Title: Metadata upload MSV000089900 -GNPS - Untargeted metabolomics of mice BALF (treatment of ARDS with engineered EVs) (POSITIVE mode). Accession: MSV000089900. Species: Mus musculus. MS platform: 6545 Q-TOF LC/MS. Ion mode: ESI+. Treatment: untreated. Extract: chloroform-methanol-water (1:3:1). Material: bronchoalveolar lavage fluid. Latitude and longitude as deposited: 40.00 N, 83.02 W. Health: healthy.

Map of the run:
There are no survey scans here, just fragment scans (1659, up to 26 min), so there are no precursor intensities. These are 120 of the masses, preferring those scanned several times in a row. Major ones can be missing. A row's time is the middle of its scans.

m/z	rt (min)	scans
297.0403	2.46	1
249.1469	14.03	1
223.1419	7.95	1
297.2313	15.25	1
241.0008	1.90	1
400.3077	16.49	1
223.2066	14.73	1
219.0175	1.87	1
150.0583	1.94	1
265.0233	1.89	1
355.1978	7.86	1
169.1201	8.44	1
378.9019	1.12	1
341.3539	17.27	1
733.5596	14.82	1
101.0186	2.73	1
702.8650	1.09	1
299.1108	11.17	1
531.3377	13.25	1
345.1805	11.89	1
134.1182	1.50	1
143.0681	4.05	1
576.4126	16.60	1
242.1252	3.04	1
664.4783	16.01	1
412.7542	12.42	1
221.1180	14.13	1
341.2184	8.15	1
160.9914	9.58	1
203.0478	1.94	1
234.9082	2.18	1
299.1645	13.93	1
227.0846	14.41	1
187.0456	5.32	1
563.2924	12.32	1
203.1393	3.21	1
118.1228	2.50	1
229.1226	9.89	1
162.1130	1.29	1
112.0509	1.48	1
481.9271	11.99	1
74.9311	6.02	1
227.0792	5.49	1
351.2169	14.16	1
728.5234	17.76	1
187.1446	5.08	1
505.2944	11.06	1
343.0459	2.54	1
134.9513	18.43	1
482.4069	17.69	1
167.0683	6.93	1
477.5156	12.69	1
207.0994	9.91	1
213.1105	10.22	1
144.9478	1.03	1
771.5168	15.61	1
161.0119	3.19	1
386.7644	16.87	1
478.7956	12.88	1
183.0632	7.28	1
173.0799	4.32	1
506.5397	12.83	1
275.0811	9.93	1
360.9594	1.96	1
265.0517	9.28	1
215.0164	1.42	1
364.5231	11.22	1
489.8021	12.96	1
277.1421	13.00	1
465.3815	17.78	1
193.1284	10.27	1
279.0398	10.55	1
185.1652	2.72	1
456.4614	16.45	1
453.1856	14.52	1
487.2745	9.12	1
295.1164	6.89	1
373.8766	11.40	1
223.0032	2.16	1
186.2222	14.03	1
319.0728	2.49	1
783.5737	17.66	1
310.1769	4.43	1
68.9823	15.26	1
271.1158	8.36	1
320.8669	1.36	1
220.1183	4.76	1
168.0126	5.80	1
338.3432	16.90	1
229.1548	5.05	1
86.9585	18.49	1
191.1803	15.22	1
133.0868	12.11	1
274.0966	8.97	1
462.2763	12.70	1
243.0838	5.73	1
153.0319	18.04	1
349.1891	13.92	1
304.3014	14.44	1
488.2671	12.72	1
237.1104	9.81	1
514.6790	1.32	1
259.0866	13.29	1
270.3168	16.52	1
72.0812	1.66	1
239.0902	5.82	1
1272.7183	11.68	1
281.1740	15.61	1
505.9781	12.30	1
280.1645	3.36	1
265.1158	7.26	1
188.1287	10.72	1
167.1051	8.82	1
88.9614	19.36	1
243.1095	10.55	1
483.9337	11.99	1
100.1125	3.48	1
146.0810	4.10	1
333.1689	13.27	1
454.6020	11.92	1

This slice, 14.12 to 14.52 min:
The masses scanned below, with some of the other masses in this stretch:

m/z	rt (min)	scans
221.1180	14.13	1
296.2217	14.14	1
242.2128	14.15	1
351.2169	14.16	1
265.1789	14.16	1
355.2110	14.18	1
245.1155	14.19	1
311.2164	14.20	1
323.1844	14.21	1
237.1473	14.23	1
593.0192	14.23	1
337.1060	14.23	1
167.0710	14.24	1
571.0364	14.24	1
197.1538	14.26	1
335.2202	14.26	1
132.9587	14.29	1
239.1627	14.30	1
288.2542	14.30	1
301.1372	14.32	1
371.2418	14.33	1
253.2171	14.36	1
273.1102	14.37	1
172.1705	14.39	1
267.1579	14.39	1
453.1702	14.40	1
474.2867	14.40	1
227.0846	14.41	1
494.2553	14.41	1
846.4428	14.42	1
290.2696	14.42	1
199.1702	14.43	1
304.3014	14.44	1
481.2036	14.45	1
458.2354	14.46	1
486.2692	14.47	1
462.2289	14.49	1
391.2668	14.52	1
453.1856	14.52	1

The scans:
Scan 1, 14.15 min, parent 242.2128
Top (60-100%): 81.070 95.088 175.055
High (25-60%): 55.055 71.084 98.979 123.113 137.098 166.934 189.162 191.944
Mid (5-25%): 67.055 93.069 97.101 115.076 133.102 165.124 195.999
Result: Tentative composition C14H28NO2+. Some main peaks are unassigned, so the spectrum may be mixed.

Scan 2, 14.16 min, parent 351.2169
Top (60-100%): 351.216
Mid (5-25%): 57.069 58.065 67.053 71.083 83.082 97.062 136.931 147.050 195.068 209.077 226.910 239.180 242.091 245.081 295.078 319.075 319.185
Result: Tentative composition C20H31O5+.

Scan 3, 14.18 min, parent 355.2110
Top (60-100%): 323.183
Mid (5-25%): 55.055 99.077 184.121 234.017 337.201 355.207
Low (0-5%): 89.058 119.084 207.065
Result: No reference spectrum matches. No confident formula. Precursor loses H2O to 337.201, CH4O to 323.183.

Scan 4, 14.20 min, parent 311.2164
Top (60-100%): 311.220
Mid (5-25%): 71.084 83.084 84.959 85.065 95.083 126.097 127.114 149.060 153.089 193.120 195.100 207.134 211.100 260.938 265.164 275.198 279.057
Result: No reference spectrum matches. No confident formula.

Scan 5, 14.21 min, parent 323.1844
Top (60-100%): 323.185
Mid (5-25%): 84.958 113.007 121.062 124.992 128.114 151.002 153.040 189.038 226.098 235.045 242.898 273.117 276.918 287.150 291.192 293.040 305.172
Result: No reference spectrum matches. No confident formula. Precursor loses H2O to 305.172.

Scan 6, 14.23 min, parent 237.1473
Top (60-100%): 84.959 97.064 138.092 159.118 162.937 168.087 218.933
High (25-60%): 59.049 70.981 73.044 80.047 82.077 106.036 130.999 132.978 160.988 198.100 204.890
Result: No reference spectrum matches. No confident formula.

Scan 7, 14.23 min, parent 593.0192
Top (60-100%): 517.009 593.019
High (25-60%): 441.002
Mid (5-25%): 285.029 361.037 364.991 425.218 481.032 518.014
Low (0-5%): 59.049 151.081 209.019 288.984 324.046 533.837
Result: Tentative composition C16H32Cl4NaO9P2+. This ion alone may not settle the call.

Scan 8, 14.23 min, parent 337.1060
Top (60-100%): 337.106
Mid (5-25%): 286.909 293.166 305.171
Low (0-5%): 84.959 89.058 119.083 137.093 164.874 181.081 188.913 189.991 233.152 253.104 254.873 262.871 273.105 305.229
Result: Tentative composition C18H18NaO5+. This ion alone may not settle the call.

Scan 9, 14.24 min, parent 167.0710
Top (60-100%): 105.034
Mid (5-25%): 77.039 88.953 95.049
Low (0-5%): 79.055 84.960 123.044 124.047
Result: Likely 2-Hydroxyethyl benzoate, O=C(OCCO)c1ccccc1 (C9H10O3, [M+H]+).
Assigned peaks: m/z 123.044 C7H7O2+ (C2H4O lost); m/z 105.034 C7H5O+ benzoyl; m/z 95.049 C6H7O+ (C3H4O2 lost); m/z 77.039 C6H5+ phenyl
Ranked candidates for C9H10O3 [M+H]+: 2-Hydroxyethyl benzoate, O=C(OCCO)c1ccccc1 74%; something else 26%

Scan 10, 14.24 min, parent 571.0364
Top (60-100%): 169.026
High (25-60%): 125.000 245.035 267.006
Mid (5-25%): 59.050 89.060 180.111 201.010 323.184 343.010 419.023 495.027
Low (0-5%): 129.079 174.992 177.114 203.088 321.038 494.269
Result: Likely formula C16H32Cl4O9P2 ([M+H]+, ion C16H33Cl4O9P2+). Likely class: Organic phosphoric acids and derivatives.
Assigned peaks: m/z 419.023 C15H24Cl3O3P2+; m/z 89.060 C4H9O2+
Ranked candidates for C16H32Cl4O9P2 [M+H]+: CC(Cl)COP(=O)(OCCOCCOP(=O)(OCC(C)Cl)OCC(C)Cl)OCC(C)Cl 22%; CC(CCl)OP(=O)(OCCOCCOP(=O)(OC(C)CCl)OC(C)CCl)OC(C)CCl 19%; O=P(OCCCCl)(OCCCCl)OCCOCCOP(=O)(OCCCCl)OCCCCl 4%; something else 55%

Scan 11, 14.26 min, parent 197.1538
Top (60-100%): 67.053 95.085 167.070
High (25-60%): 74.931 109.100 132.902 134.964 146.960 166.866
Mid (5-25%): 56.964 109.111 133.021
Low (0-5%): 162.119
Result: Likely formula C12H20O2 ([M+H]+, ion C12H21O2+). Some main peaks are unassigned, so the spectrum may be mixed.

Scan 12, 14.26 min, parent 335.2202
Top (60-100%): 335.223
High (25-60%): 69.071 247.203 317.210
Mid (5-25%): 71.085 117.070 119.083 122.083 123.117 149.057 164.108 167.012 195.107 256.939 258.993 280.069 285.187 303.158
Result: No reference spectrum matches. No confident formula. Precursor loses H2O to 317.210.

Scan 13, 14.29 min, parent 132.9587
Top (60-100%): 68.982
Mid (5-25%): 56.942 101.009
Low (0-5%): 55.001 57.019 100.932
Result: Likely inorganic or metal-containing ion.

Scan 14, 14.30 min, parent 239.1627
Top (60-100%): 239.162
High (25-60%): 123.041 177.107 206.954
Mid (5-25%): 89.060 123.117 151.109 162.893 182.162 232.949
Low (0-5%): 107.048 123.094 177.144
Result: Tentative composition C12H24NaO3+. This ion alone may not settle the call.

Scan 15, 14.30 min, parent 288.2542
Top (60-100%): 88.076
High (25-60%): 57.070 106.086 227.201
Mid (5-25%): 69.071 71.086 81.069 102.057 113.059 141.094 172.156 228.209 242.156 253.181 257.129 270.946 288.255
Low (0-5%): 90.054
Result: Tentatively Lauryl diethanolamide, CCCCCCCCCCCC(=O)N(CCO)CCO or a related isomer (C16H33NO3, [M+H]+). Likely class: Fatty Acyls.
Assigned peaks: m/z 288.255 precursor; m/z 227.201 C14H27O2+ (C2H7NO lost); m/z 113.059 C6H9O2+; m/z 106.086 C4H12NO2+ (C12H22O lost); m/z 90.054 C3H8NO2+ (C13H26O lost); m/z 88.076 C4H10NO+; m/z 81.069 C6H9+; m/z 71.086 C5H11+; m/z 69.071 C5H9+; m/z 57.070 C4H9+

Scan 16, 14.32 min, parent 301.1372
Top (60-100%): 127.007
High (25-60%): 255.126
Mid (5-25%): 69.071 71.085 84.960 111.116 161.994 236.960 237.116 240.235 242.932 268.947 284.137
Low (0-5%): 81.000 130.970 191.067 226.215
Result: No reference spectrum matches. No confident formula.

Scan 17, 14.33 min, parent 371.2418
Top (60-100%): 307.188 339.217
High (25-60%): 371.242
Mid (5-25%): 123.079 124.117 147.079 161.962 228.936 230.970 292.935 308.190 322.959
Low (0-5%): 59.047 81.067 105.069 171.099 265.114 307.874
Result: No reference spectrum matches. Candidate ion formulas, none certain: C20H35O6+ 0.10.

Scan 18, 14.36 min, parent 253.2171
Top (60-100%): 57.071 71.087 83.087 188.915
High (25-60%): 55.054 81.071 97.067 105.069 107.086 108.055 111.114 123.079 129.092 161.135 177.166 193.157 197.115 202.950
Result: The ion is C16H29O2+. Some main peaks are unassigned, so the spectrum may be mixed.

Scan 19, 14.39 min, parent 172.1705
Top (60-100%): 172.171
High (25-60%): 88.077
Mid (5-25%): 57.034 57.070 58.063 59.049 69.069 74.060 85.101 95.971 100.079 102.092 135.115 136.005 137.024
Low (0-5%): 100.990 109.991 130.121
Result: Likely formula C10H21NO ([M+H]+, ion C10H22NO+).
Assigned peaks: m/z 172.171 precursor; m/z 102.092 C5H12NO+ (C5H10 lost); m/z 88.077 C4H10NO+ (C6H12 lost); m/z 85.101 C6H13+ (C4H9NO lost); m/z 74.060 C3H8NO+ (C7H14 lost); m/z 69.069 C5H9+ (C5H13NO lost); m/z 59.049 C3H7O+ (C7H15N lost); m/z 57.070 C4H9+ (C6H13NO lost); m/z 57.034 C3H5O+ (C7H17N lost)
Ranked candidates for C10H21NO [M+H]+: Decanamide, CCCCCCCCCC(N)=O 33%; something else 67%

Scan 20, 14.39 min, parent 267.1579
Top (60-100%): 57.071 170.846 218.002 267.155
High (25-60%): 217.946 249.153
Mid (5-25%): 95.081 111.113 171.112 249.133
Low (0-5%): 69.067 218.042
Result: Tentative composition C13H24NaO4+. This ion alone may not settle the call.

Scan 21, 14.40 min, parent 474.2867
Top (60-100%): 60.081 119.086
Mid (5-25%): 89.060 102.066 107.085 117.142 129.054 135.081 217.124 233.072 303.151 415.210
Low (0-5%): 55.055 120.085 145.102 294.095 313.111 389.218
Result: Tentative composition C27H40NO6+.
Assigned peaks: m/z 415.210 C24H31O6+ (C3H9N lost); m/z 294.095 C14H16NO6+ (C13H24 lost); m/z 217.124 C14H17O2+; m/z 145.102 C11H13+; m/z 135.081 C9H11O+; m/z 129.054 C6H9O3+; m/z 119.086 C9H11+; m/z 107.085 C8H11+; m/z 60.081 C3H10N+; m/z 55.055 C4H7+

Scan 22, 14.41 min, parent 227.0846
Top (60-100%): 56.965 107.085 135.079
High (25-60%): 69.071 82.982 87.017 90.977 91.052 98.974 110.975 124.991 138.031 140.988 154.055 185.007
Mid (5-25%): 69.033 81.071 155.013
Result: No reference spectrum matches. No confident formula.

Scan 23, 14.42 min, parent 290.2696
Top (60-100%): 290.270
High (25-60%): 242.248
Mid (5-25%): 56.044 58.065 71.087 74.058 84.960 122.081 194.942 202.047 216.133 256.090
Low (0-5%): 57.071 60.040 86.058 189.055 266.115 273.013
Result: Likely formula C16H35NO3 ([M+H]+, ion C16H36NO3+).
Assigned peaks: m/z 290.270 precursor; m/z 242.248 C15H32NO+ (CH4O2 lost); m/z 122.081 C4H12NO3+ (C12H24 lost); m/z 71.087 C5H11+; m/z 58.065 C3H8N+; m/z 57.071 C4H9+

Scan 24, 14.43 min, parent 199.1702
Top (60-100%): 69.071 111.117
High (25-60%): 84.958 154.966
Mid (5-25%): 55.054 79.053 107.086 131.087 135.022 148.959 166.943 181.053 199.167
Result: Likely formula C12H22O2 ([M+H]+, ion C12H23O2+).
Assigned peaks: m/z 111.117 C8H15+ (C4H8O2 lost); m/z 107.086 C8H11+; m/z 79.053 C6H7+; m/z 69.071 C5H9+ (C7H14O2 lost); m/z 55.054 C4H7+ (C8H16O2 lost)
Ranked candidates for C12H22O2 [M+H]+: 1-Octen-3-yl butyrate, C=CC(CCCCC)OC(=O)CCC 9%; 2-Octenyl butyrate, CCCCCC=CCOC(=O)CCC 7%; 5-Dodecanolide, CCCCCCCC1CCCC(=O)O1 5%; something else 79%

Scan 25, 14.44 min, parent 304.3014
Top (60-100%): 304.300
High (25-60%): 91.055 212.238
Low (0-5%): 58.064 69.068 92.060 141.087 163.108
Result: [M]+ of C21H38N: Benzododecinium, CCCCCCCCCCCC[N+](C)(C)Cc1ccccc1, or an isomer much like it. Likely class: Benzene and substituted derivatives.
Assigned peaks: m/z 304.300 precursor; m/z 212.238 C14H30N+ (C7H8 lost); m/z 91.055 C7H7+; m/z 58.064 C3H8N+

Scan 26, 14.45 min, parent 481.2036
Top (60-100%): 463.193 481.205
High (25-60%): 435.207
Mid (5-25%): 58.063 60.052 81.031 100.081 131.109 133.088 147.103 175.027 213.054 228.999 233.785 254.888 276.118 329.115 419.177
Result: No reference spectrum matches. No confident formula. Precursor loses H2O to 463.193.

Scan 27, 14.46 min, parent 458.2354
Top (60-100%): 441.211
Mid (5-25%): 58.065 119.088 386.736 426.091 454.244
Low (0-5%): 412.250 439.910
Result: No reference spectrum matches. Candidate ion formulas, none certain: C26H36NO4S+ 0.37.

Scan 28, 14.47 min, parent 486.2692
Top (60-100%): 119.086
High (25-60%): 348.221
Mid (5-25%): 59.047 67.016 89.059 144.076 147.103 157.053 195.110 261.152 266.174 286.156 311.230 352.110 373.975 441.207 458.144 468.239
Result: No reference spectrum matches. No confident formula.

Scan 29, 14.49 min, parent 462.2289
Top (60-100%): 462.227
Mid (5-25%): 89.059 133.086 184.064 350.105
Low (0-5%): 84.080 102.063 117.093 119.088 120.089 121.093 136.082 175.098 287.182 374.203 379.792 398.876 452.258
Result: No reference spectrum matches. No confident formula.

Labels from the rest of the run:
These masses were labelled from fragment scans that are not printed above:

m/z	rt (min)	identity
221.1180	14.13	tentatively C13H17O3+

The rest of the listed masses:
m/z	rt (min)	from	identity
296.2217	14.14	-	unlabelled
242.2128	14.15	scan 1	tentatively C14H28NO2+ (the spectrum may be mixed)
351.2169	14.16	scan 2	tentatively C20H31O5+
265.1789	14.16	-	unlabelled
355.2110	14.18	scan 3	unlabelled
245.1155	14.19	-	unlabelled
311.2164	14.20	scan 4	unlabelled
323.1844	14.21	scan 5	unlabelled
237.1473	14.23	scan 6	unlabelled
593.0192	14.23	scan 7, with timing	probably [M+Na]+ of the molecule that gives 571.0364 (C16H32Cl4O9P2)
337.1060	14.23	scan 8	tentatively C18H18NaO5+
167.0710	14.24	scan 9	likely 2-Hydroxyethyl benzoate, C9H10O3 [M+H]+, usually a lab contaminant
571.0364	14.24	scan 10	probably C16H32Cl4O9P2 [M+H]+
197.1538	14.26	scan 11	probably C12H20O2 [M+H]+ (the spectrum may be mixed)
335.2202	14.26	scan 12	unlabelled
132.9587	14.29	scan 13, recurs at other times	probably an inorganic or metal-containing ion (perhaps background, or a peak's tail)
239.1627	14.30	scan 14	tentatively C12H24NaO3+
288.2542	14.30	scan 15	tentatively Lauryl diethanolamide or an isomer, C16H33NO3 [M+H]+, usually a lab contaminant
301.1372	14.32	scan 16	unlabelled
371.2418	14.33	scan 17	unlabelled
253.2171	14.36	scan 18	probably C16H29O2+ (the spectrum may be mixed)
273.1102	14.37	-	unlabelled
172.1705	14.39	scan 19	probably C10H21NO [M+H]+
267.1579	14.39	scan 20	tentatively C13H24NaO4+
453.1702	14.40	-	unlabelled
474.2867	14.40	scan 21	tentatively C27H40NO6+
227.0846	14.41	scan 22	unlabelled
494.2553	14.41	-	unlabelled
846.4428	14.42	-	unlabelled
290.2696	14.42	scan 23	probably C16H35NO3 [M+H]+
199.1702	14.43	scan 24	probably C12H22O2 [M+H]+
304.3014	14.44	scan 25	Benzododecinium or an isomer, C21H38N [M]+, usually a lab contaminant
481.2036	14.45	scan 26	unlabelled
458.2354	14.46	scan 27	unlabelled
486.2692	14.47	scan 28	unlabelled
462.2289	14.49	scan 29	unlabelled
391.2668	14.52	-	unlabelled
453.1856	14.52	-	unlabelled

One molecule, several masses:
- At 14.24 min, 2 masses probably come from one molecule, C16H32Cl4O9P2: 571.0364 [M+H]+ and 593.0192 [M+Na]+.